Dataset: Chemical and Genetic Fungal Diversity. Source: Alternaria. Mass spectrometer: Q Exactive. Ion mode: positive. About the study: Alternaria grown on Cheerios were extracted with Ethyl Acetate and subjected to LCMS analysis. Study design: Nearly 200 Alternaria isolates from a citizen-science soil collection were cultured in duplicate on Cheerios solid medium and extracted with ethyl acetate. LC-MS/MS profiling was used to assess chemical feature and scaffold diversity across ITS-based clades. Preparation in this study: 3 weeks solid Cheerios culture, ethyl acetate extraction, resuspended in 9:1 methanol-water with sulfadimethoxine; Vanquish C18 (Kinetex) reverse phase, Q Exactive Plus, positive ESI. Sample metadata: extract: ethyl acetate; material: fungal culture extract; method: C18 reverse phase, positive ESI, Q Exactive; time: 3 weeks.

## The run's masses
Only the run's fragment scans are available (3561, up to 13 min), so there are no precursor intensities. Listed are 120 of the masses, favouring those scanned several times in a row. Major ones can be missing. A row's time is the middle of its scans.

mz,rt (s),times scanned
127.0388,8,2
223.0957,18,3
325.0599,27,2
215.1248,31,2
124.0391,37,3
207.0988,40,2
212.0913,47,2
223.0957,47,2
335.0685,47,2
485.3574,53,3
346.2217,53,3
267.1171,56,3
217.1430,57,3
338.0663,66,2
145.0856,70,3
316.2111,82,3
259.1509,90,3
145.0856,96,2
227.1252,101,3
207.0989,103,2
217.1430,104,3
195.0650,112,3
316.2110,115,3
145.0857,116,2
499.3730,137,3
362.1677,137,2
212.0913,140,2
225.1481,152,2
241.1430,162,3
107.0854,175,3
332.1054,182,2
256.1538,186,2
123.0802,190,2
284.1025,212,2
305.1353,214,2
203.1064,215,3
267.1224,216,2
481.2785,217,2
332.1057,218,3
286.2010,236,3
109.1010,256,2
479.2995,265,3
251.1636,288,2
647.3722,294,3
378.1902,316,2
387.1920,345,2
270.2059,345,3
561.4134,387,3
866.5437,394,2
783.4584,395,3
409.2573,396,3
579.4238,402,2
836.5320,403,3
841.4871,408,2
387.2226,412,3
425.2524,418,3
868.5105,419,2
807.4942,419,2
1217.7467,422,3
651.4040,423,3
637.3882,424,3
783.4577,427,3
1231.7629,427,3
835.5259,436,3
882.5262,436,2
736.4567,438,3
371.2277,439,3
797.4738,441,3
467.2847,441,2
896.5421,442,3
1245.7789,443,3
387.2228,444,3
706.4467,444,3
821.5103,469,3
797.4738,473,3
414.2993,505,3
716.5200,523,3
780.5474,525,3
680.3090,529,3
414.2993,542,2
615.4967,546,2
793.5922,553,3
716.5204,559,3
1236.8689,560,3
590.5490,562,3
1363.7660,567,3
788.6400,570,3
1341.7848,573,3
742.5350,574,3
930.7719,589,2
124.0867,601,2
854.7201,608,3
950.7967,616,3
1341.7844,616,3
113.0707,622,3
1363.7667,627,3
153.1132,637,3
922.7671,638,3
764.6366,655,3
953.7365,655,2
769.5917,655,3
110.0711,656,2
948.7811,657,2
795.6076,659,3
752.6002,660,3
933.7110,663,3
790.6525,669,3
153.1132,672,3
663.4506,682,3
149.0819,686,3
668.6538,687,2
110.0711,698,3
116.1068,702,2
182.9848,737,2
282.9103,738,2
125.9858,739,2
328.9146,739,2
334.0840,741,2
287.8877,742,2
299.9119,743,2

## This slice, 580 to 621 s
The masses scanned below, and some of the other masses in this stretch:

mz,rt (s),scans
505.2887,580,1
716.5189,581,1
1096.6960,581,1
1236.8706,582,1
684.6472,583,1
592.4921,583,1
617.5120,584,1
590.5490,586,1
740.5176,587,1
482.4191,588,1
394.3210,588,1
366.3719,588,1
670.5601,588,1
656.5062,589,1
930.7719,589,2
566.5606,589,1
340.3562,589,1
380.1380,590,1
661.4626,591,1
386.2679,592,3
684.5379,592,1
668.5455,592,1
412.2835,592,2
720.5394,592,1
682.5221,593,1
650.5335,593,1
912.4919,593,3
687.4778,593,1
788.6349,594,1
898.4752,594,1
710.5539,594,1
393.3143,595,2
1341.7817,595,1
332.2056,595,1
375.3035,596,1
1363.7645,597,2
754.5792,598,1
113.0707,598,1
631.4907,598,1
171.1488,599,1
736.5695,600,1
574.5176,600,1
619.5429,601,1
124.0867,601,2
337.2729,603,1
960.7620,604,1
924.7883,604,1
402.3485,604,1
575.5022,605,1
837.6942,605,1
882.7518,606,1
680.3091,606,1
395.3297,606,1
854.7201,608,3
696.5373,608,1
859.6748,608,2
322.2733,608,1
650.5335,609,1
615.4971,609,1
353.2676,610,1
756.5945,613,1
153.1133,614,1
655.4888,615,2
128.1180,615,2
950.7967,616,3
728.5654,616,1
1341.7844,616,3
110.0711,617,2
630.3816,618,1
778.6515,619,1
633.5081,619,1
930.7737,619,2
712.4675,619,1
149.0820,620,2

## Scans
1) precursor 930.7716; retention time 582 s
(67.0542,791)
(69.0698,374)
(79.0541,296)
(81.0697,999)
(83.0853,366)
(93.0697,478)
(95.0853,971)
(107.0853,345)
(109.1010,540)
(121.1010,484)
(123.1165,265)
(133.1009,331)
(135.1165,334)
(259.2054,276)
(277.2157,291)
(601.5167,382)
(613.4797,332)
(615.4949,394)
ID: C57H104NO8+; most likely C57H100O8 as [M+NH4]+. No structure assigned.
Annotated peaks: 67.0542 = C5H7+; 69.0698 = C5H9+; 79.0541 = C6H7+; 81.0697 = C6H9+; 83.0853 = C6H11+; 93.0697 = C7H9+; 95.0853 = C7H11+; 107.0853 = C8H11+; 109.1010 = C8H13+; 123.1165 = C9H15+; 133.1009 = C10H13+; 135.1165 = C10H15+; 259.2054 = C18H27O+; 277.2157 = C18H29O2+; 601.5167 = C39H69O4+; 613.4797 = C39H65O5+

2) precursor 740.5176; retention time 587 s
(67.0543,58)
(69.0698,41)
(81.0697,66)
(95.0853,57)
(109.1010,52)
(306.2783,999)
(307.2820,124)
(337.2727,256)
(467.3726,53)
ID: [M+H]+ of C41H74NO8P; a weak lead is LNAPE 18:2/N-18:2, CCCCCC=CCC=CCCCCCCCC(=O)NCCOP(=O)(O)OCC(O)COC(=O)CCCCCCCC=CCC=CCCCCC or something close to it. Likely class: Glycerophospholipids.
Annotated peaks: 67.0543 = C5H7+; 69.0698 = C5H9+; 81.0697 = C6H9+; 95.0853 = C7H11+; 109.1010 = C8H13+; 306.2783 = C20H36NO+; 337.2727 = C21H37O3+; 467.3726 = C28H51O5+

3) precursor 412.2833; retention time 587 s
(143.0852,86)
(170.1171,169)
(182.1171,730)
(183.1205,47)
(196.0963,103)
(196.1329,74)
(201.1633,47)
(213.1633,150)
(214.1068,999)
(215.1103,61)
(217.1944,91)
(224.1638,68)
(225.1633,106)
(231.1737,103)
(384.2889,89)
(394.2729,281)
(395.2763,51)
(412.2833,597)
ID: The ion is C26H38NO3+. Likely class: Prenol lipids.
Annotated peaks: 143.0852 = C11H11+; 170.1171 = C9H16NO2+; 182.1171 = C10H16NO2+; 196.0963 = C10H14NO3+; 196.1329 = C11H18NO2+; 201.1633 = C15H21+; 213.1633 = C16H21+; 217.1944 = C16H25+; 224.1638 = C13H22NO2+; 225.1633 = C17H21+; 231.1737 = C16H23O+; 384.2889 = C25H38NO2+; 394.2729 = C26H36NO2+; 412.2833 = precursor

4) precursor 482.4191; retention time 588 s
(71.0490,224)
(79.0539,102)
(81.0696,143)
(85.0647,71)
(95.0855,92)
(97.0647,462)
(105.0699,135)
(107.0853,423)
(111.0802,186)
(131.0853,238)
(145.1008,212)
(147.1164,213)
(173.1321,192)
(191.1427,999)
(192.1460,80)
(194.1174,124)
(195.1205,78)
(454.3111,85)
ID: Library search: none. Formula candidates: C29H56NO4+, score 0.88. Assuming C29H56NO4+: peaks explained: 194.1174 C11H16NO2+, 191.1427 C13H19O+, 173.1321 C13H17+, 147.1164 C11H15+, 145.1008 C11H13+, 131.0853 C10H11+, 111.0802 C7H11O+, 107.0853 C8H11+, 105.0699 C8H9+, 97.0647 C6H9O+, 95.0855 C7H11+, 85.0647 C5H9O+, 81.0696 C6H9+, 79.0539 C6H7+, 71.0490 C4H7O+.

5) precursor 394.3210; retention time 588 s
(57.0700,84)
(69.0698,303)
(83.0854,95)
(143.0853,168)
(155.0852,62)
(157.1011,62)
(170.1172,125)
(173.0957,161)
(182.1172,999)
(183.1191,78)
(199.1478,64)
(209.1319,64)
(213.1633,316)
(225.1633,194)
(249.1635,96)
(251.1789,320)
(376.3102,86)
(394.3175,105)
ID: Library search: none. No formula scored well. Low-mass fragments fit 170.1172 C9H16NO2+, 157.1011 C12H13+, 155.0852 C12H11+, 143.0853 C11H11+, 83.0854 C6H11+, 69.0698 C5H9+, 57.0700 C4H9+.

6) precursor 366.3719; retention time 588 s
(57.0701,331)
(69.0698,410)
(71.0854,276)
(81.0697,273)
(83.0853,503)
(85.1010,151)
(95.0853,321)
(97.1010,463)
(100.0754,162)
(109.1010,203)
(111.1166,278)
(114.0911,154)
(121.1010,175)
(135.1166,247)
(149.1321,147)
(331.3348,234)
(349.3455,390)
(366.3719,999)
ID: C24H48NO+; most likely C24H47NO as [M+H]+. No structure assigned. Likely class: Fatty Acyls.
Annotated peaks: 57.0701 = C4H9+; 69.0698 = C5H9+; 71.0854 = C5H11+; 81.0697 = C6H9+; 83.0853 = C6H11+; 85.1010 = C6H13+; 95.0853 = C7H11+; 97.1010 = C7H13+; 100.0754 = C5H10NO+; 109.1010 = C8H13+; 111.1166 = C8H15+; 114.0911 = C6H12NO+; 135.1166 = C10H15+; 149.1321 = C11H17+; 331.3348 = C24H43+; 349.3455 = C24H45O+; 366.3719 = precursor

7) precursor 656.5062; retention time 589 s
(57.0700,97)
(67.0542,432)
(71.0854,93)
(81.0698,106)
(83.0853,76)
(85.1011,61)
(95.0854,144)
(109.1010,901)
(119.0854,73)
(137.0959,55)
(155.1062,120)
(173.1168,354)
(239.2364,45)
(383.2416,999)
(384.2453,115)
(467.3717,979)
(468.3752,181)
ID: Best ion formula, uncertain: C37H70NO8+.
Annotated peaks: 57.0700 = C4H9+; 67.0542 = C5H7+; 71.0854 = C5H11+; 81.0698 = C6H9+; 83.0853 = C6H11+; 85.1011 = C6H13+; 95.0854 = C7H11+; 109.1010 = C8H13+; 119.0854 = C9H11+; 137.0959 = C9H13O+; 155.1062 = C9H15O2+; 173.1168 = C9H17O3+; 239.2364 = C16H31O+; 383.2416 = C21H35O6+; 467.3717 = C28H51O5+

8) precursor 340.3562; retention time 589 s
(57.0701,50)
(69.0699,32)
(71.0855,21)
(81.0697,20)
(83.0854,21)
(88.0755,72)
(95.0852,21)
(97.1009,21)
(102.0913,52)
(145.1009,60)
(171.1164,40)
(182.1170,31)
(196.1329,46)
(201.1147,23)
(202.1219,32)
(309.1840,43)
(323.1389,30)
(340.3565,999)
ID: [M+H]+ of C22H45NO; a weak lead is Docosanamide, CCCCCCCCCCCCCCCCCCCCCC(N)=O or something close to it. Likely class: Fatty Acyls.
Ranked candidates for C22H45NO [M+H]+: Docosanamide, CCCCCCCCCCCCCCCCCCCCCC(N)=O 39%; something else 61%
Annotated peaks: 57.0701 = C4H9+; 69.0699 = C5H9+; 71.0855 = C5H11+; 81.0697 = C6H9+; 83.0854 = C6H11+; 88.0755 = C4H10NO+; 95.0852 = C7H11+; 97.1009 = C7H13+; 102.0913 = C5H12NO+; 340.3565 = precursor

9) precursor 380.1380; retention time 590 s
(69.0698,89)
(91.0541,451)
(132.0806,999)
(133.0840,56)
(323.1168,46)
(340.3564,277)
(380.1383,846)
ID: Likely Benzomalvin B, CN1C(=O)c2ccccc2-n2c(nc3ccccc3c2=O)C1=Cc1ccccc1 (C24H17N3O2, [M+H]+). Likely class: Pyrimidodiazepines.
Ranked candidates for C24H17N3O2 [M+H]+: Benzomalvin B, CN1C(=O)c2ccccc2-n2c(nc3ccccc3c2=O)C1=Cc1ccccc1 71%; something else 29%
Annotated peaks: 91.0541 = C7H7+ benzyl/tropylium; 132.0806 = C9H10N+; 323.1168 = C22H15N2O+; 380.1383 = precursor

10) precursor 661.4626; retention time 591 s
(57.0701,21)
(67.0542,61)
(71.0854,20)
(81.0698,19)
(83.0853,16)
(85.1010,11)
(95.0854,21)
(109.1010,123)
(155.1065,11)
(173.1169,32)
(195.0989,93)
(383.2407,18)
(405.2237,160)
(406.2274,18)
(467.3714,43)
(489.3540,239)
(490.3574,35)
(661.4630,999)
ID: Best ion formula, uncertain: C37H66NaO8+.
Annotated peaks: 57.0701 = C4H9+; 67.0542 = C5H7+; 71.0854 = C5H11+; 81.0698 = C6H9+; 83.0853 = C6H11+; 85.1010 = C6H13+; 95.0854 = C7H11+; 109.1010 = C8H13+; 155.1065 = C9H15O2+; 173.1169 = C9H17O3+; 195.0989 = C9H16NaO3+; 383.2407 = C19H36NaO6+; 405.2237 = C21H34NaO6+; 489.3540 = C28H50NaO5+; 661.4630 = precursor

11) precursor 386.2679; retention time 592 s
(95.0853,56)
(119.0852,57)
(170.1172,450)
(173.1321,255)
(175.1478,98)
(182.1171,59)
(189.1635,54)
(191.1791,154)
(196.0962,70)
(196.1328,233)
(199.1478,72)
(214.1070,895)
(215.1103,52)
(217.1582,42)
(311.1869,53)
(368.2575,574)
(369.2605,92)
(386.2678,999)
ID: C24H36NO3+; most likely C24H35NO3 as [M+H]+. No structure assigned.
Annotated peaks: 95.0853 = C7H11+; 119.0852 = C9H11+; 170.1172 = C9H16NO2+; 173.1321 = C13H17+; 175.1478 = C13H19+; 182.1171 = C10H16NO2+; 189.1635 = C14H21+; 191.1791 = C14H23+; 196.0962 = C10H14NO3+; 196.1328 = C11H18NO2+; 199.1478 = C15H19+; 217.1582 = C15H21O+; 368.2575 = C24H34NO2+; 386.2678 = precursor

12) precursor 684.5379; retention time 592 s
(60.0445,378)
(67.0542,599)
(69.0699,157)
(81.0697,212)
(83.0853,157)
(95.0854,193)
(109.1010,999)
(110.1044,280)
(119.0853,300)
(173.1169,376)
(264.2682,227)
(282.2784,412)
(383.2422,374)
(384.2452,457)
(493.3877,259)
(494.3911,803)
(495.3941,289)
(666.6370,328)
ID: Best ion formula, uncertain: C39H74NO8+.
Annotated peaks: 67.0542 = C5H7+; 69.0699 = C5H9+; 81.0697 = C6H9+; 83.0853 = C6H11+; 95.0854 = C7H11+; 109.1010 = C8H13+; 119.0853 = C9H11+; 173.1169 = C9H17O3+; 264.2682 = C18H34N+; 282.2784 = C18H36NO+; 383.2422 = C21H35O6+; 493.3877 = C30H53O5+

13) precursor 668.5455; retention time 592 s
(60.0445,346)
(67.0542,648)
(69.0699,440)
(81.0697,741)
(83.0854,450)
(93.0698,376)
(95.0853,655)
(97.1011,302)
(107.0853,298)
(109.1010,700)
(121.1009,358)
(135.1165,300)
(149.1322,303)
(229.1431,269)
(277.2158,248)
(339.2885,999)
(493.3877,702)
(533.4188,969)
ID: Best ion formula, uncertain: C39H74NO7+.
Annotated peaks: 67.0542 = C5H7+; 69.0699 = C5H9+; 81.0697 = C6H9+; 83.0854 = C6H11+; 93.0698 = C7H9+; 95.0853 = C7H11+; 97.1011 = C7H13+; 107.0853 = C8H11+; 109.1010 = C8H13+; 135.1165 = C10H15+; 149.1322 = C11H17+; 229.1431 = C12H21O4+; 277.2158 = C18H29O2+; 339.2885 = C21H39O3+; 493.3877 = C30H53O5+

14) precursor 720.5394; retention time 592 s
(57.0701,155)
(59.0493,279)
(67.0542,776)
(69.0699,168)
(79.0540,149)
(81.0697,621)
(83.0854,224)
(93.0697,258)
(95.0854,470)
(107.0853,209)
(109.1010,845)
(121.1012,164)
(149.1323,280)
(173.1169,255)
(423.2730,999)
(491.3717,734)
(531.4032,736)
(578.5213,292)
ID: Best ion formula, uncertain: C42H74NO8+.
Annotated peaks: 57.0701 = C4H9+; 59.0493 = C3H7O+; 67.0542 = C5H7+; 69.0699 = C5H9+; 79.0540 = C6H7+; 81.0697 = C6H9+; 83.0854 = C6H11+; 93.0697 = C7H9+; 95.0854 = C7H11+; 107.0853 = C8H11+; 109.1010 = C8H13+; 149.1323 = C11H17+; 173.1169 = C9H17O3+; 423.2730 = C24H39O6+; 491.3717 = C30H51O5+; 531.4032 = C33H55O5+

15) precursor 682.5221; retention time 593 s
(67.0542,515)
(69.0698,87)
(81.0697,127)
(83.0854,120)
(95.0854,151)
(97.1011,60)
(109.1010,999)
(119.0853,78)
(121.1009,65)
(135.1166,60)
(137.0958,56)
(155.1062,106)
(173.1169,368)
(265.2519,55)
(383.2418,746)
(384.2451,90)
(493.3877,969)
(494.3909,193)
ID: Best ion formula, uncertain: C39H72NO8+.
Annotated peaks: 67.0542 = C5H7+; 69.0698 = C5H9+; 81.0697 = C6H9+; 83.0854 = C6H11+; 95.0854 = C7H11+; 97.1011 = C7H13+; 109.1010 = C8H13+; 119.0853 = C9H11+; 135.1166 = C10H15+; 137.0958 = C9H13O+; 155.1062 = C9H15O2+; 173.1169 = C9H17O3+; 265.2519 = C18H33O+; 383.2418 = C21H35O6+; 493.3877 = C30H53O5+

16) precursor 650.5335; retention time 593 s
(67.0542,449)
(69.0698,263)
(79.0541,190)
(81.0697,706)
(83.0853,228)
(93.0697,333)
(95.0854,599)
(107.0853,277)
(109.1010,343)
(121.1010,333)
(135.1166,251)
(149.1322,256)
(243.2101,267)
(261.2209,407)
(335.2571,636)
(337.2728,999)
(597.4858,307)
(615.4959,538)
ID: Best ion formula, uncertain: C39H72NO6+.
Annotated peaks: 67.0542 = C5H7+; 69.0698 = C5H9+; 79.0541 = C6H7+; 81.0697 = C6H9+; 83.0853 = C6H11+; 93.0697 = C7H9+; 95.0854 = C7H11+; 107.0853 = C8H11+; 109.1010 = C8H13+; 135.1166 = C10H15+; 149.1322 = C11H17+; 243.2101 = C18H27+; 261.2209 = C18H29O+; 335.2571 = C21H35O3+; 337.2728 = C21H37O3+; 597.4858 = C39H65O4+; 615.4959 = C39H67O5+

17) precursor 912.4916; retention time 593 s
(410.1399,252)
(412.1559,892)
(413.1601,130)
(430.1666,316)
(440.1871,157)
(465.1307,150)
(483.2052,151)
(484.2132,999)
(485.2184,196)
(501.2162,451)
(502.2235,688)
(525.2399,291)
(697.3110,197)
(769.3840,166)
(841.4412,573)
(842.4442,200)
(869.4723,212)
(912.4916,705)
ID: Best ion formula, uncertain: C46H74NO17+. Another ion of the same compound would help confirm this.
Annotated peaks: 410.1399 = C16H26O12+•; 483.2052 = C20H35O13+; 501.2162 = C20H37O14+; 525.2399 = C22H39NO13+•; 769.3840 = C38H59NO15+•; 841.4412 = C42H67NO16+•; 869.4723 = C44H71NO16+•; 912.4916 = precursor

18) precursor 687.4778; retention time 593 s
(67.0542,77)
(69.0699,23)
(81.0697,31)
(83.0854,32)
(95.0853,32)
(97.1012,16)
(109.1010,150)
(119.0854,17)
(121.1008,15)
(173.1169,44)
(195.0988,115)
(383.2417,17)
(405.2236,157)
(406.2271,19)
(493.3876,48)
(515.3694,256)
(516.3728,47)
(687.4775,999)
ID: Best ion formula, uncertain: C39H68NaO8+.
Annotated peaks: 67.0542 = C5H7+; 69.0699 = C5H9+; 81.0697 = C6H9+; 83.0854 = C6H11+; 95.0853 = C7H11+; 97.1012 = C7H13+; 109.1010 = C8H13+; 119.0854 = C9H11+; 173.1169 = C9H17O3+; 195.0988 = C9H16NaO3+; 383.2417 = C21H35O6+; 405.2236 = C21H34NaO6+; 493.3876 = C30H53O5+; 515.3694 = C30H52NaO5+; 687.4775 = precursor

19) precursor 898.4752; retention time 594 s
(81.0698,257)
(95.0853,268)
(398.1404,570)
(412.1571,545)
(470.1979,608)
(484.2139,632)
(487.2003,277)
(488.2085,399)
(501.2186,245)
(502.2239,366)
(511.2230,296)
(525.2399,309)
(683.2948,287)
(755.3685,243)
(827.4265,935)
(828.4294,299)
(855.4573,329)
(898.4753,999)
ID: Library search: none. No formula scored well. Low-mass fragments fit 95.0853 C7H11+, 81.0698 C6H9+.

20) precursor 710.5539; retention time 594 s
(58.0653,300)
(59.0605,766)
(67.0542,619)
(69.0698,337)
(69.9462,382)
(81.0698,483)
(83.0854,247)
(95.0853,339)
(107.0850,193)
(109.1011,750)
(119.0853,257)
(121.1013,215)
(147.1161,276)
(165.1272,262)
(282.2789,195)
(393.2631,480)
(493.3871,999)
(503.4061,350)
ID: Best ion formula, uncertain: C41H76NO8+. Another ion of the same compound would help confirm this.
Annotated peaks: 58.0653 = C3H8N+; 67.0542 = C5H7+; 69.0698 = C5H9+; 81.0698 = C6H9+; 83.0854 = C6H11+; 95.0853 = C7H11+; 107.0850 = C8H11+; 109.1011 = C8H13+; 119.0853 = C9H11+; 147.1161 = C11H15+; 165.1272 = C11H17O+; 282.2789 = C18H36NO+; 393.2631 = C23H37O5+; 493.3871 = C30H53O5+

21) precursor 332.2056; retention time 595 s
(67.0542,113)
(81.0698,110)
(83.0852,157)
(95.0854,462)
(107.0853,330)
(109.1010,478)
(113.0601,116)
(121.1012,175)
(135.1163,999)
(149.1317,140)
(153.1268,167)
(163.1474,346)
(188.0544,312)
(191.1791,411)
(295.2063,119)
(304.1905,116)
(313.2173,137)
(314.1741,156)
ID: Best ion formula, uncertain: C16H30NO6+. A better scan would help confirm this.
Annotated peaks: 67.0542 = C5H7+; 81.0698 = C6H9+; 83.0852 = C6H11+; 95.0854 = C7H11+; 107.0853 = C8H11+; 109.1010 = C8H13+; 113.0601 = C6H9O2+; 135.1163 = C10H15+; 149.1317 = C11H17+; 153.1268 = C10H17O+; 163.1474 = C12H19+; 188.0544 = C7H10NO5+; 191.1791 = C14H23+

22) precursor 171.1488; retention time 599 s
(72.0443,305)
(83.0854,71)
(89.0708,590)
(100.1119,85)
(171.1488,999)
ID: C9H19N2O+; most likely C9H18N2O as [M+H]+. No structure assigned.
Ranked candidates for C9H18N2O [M+H]+: 3-Cyclohexyl-1,1-dimethylurea, CN(C)C(=O)NC1CCCCC1 28%; something else 72%
Annotated peaks: 72.0443 = C3H6NO+; 83.0854 = C6H11+; 89.0708 = C3H9N2O+; 100.1119 = C6H14N+; 171.1488 = precursor

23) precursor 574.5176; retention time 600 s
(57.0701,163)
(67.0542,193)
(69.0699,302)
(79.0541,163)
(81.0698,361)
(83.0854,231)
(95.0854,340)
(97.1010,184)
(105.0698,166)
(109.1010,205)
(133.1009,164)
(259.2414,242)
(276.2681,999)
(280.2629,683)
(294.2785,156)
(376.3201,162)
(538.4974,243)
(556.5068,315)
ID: Probably Cer 37:4;O2, C37H67NO3, as [M+H]+.
Annotated peaks: 57.0701 = C4H9+; 67.0542 = C5H7+; 69.0699 = C5H9+; 79.0541 = C6H7+; 81.0698 = C6H9+; 83.0854 = C6H11+; 95.0854 = C7H11+; 97.1010 = C7H13+; 105.0698 = C8H9+; 109.1010 = C8H13+; 133.1009 = C10H13+; 259.2414 = C19H31+; 276.2681 = C19H34N+; 280.2629 = C18H34NO+; 294.2785 = C19H36NO+; 376.3201 = C24H42NO2+; 538.4974 = C37H64NO+; 556.5068 = C37H66NO2+

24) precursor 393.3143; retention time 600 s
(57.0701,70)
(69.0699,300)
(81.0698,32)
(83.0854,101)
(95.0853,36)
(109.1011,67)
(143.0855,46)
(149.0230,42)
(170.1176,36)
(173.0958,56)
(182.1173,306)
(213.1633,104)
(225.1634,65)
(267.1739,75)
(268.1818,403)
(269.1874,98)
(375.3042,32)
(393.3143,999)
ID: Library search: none. No formula scored well. Low-mass fragments fit 170.1176 C9H16NO2+, 143.0855 C11H11+, 109.1011 C8H13+, 95.0853 C7H11+, 83.0854 C6H11+, 81.0698 C6H9+, 69.0699 C5H9+, 57.0701 C4H9+.

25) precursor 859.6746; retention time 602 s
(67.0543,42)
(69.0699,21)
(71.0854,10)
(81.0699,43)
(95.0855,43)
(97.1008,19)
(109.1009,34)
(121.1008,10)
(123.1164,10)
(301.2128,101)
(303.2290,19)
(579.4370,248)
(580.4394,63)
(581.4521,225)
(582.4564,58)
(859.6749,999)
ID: Best ion formula, uncertain: C54H92NaO6+.
Annotated peaks: 67.0543 = C5H7+; 69.0699 = C5H9+; 71.0854 = C5H11+; 81.0699 = C6H9+; 95.0855 = C7H11+; 97.1008 = C7H13+; 109.1009 = C8H13+; 123.1164 = C9H15+; 301.2128 = C18H30NaO2+; 303.2290 = C18H32NaO2+; 579.4370 = C36H60NaO4+; 581.4521 = C36H62NaO4+; 859.6749 = precursor

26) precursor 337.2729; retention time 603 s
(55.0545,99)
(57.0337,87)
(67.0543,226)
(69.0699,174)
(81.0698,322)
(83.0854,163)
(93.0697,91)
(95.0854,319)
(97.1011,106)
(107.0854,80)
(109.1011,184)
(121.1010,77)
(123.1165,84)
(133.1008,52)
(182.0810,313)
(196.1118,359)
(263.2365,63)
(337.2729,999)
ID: The ion is C21H37O3+.
Annotated peaks: 55.0545 = C4H7+; 57.0337 = C3H5O+; 67.0543 = C5H7+; 69.0699 = C5H9+; 81.0698 = C6H9+; 83.0854 = C6H11+; 93.0697 = C7H9+; 95.0854 = C7H11+; 97.1011 = C7H13+; 107.0854 = C8H11+; 109.1011 = C8H13+; 123.1165 = C9H15+; 133.1008 = C10H13+; 263.2365 = C18H31O+; 337.2729 = precursor

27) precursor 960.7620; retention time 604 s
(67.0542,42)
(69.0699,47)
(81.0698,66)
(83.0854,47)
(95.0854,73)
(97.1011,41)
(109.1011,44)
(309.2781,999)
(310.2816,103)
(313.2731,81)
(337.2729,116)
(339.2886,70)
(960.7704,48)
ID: Best ion formula, uncertain: C59H103NNaO7+. Another ion of the same compound would help confirm this.
Annotated peaks: 67.0542 = C5H7+; 69.0699 = C5H9+; 81.0698 = C6H9+; 83.0854 = C6H11+; 95.0854 = C7H11+; 97.1011 = C7H13+; 109.1011 = C8H13+; 309.2781 = C20H37O2+; 313.2731 = C19H37O3+; 337.2729 = C21H37O3+; 339.2886 = C21H39O3+; 960.7704 = precursor

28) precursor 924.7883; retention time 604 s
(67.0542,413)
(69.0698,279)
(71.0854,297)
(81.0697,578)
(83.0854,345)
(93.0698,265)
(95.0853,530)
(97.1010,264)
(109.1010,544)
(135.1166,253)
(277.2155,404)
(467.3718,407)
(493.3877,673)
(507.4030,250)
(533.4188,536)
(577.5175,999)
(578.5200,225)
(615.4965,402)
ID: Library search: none. No formula scored well. Low-mass fragments fit 135.1166 C10H15+, 109.1010 C8H13+, 97.1010 C7H13+, 95.0853 C7H11+, 93.0698 C7H9+, 83.0854 C6H11+, 81.0697 C6H9+, 71.0854 C5H11+, 69.0698 C5H9+, 67.0542 C5H7+.

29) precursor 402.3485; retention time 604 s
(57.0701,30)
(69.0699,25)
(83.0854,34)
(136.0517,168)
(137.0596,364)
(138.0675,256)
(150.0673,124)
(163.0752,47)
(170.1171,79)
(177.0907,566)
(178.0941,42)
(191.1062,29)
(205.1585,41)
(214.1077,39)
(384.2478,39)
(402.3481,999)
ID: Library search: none. No formula scored well. Low-mass fragments fit 170.1171 C9H16NO2+, 137.0596 C8H9O2+, 83.0854 C6H11+, 57.0701 C4H9+.

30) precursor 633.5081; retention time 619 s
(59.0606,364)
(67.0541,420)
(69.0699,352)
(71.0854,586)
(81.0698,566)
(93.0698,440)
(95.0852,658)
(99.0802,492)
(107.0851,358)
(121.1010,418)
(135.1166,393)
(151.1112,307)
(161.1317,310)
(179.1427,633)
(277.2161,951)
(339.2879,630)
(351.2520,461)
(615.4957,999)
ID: The ion is C39H69O6+. Likely class: Glycerolipids.
Annotated peaks: 67.0541 = C5H7+; 69.0699 = C5H9+; 71.0854 = C5H11+; 81.0698 = C6H9+; 93.0698 = C7H9+; 95.0852 = C7H11+; 99.0802 = C6H11O+; 107.0851 = C8H11+; 135.1166 = C10H15+; 151.1112 = C10H15O+; 161.1317 = C12H17+; 179.1427 = C12H19O+; 277.2161 = C18H29O2+; 339.2879 = C21H39O3+; 351.2520 = C21H35O4+; 615.4957 = C39H67O5+

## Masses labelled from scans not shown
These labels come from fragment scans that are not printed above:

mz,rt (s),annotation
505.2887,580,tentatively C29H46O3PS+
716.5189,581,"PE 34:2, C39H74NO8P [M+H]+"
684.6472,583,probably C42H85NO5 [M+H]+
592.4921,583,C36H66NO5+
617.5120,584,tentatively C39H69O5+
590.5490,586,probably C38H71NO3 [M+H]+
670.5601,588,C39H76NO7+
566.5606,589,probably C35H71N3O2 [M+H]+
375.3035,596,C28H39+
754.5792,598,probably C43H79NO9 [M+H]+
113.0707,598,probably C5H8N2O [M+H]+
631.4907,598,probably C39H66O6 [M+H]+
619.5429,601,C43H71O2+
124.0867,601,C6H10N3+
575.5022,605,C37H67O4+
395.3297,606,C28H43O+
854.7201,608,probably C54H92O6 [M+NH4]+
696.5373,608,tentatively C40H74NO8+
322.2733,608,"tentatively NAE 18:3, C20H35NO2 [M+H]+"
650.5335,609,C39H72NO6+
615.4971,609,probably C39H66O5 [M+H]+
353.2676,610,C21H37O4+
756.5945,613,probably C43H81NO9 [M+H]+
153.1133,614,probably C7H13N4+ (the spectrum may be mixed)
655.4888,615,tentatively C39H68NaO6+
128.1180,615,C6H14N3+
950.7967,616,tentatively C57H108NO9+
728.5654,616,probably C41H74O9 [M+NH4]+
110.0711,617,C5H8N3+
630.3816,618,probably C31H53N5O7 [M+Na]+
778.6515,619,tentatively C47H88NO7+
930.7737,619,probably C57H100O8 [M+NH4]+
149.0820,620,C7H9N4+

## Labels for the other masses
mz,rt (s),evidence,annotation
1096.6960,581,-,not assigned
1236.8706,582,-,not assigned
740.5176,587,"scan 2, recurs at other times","tentatively LNAPE 18:2/N-18:2 or an isomer, C41H74NO8P [M+H]+ (perhaps background, or a peak's tail)"
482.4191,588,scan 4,not assigned
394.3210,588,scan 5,not assigned
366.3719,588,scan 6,probably C24H47NO [M+H]+
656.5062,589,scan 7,tentatively C37H70NO8+
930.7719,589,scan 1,probably C57H100O8 [M+NH4]+
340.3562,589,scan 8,"tentatively Docosanamide or an isomer, C22H45NO [M+H]+, usually a lab contaminant"
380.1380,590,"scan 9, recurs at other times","likely Benzomalvin B, C24H17N3O2 [M+H]+ (perhaps background, or a peak's tail)"
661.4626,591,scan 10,tentatively C37H66NaO8+
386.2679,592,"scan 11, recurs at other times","probably C24H35NO3 [M+H]+ (perhaps background, or a peak's tail)"
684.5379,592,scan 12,tentatively C39H74NO8+
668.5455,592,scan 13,tentatively C39H74NO7+
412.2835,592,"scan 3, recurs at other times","C26H38NO3+ (perhaps background, or a peak's tail)"
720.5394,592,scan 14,tentatively C42H74NO8+
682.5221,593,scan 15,tentatively C39H72NO8+
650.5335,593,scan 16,tentatively C39H72NO6+
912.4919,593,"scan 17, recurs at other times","tentatively C46H74NO17+ (perhaps background, or a peak's tail)"
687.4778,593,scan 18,tentatively C39H68NaO8+
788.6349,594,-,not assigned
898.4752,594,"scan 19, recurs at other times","not assigned (perhaps background, or a peak's tail)"
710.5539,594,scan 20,tentatively C41H76NO8+
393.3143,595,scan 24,not assigned
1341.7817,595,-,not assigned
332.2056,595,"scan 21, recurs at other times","tentatively C16H30NO6+ (perhaps background, or a peak's tail)"
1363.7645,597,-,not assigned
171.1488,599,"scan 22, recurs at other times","probably C9H18N2O [M+H]+ (perhaps background, or a peak's tail)"
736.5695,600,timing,probably [M+H-H2O]+ of the molecule that gives 754.5792 (C43H79NO9)
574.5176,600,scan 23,"likely Cer 37:4;O2, C37H67NO3 [M+H]+"
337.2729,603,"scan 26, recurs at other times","C21H37O3+ (perhaps background, or a peak's tail)"
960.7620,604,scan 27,tentatively C59H103NNaO7+
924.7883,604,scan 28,not assigned
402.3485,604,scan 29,not assigned
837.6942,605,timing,probably [M+H]+ of the molecule that gives 854.7201 (C54H92O6)
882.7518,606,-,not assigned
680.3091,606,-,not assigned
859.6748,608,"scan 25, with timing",probably [M+Na]+ of the molecule that gives 854.7201 (C54H92O6)
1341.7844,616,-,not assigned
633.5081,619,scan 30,C39H69O6+
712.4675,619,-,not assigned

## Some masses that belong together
- At 598 s, 2 masses probably come from one molecule, C43H79NO9: 754.5792 [M+H]+ and 736.5695 [M+H-H2O]+.
- At 608 s, 3 masses probably come from one molecule, C54H92O6: 854.7201 [M+NH4]+, 837.6942 [M+H]+ and 859.6748 [M+Na]+.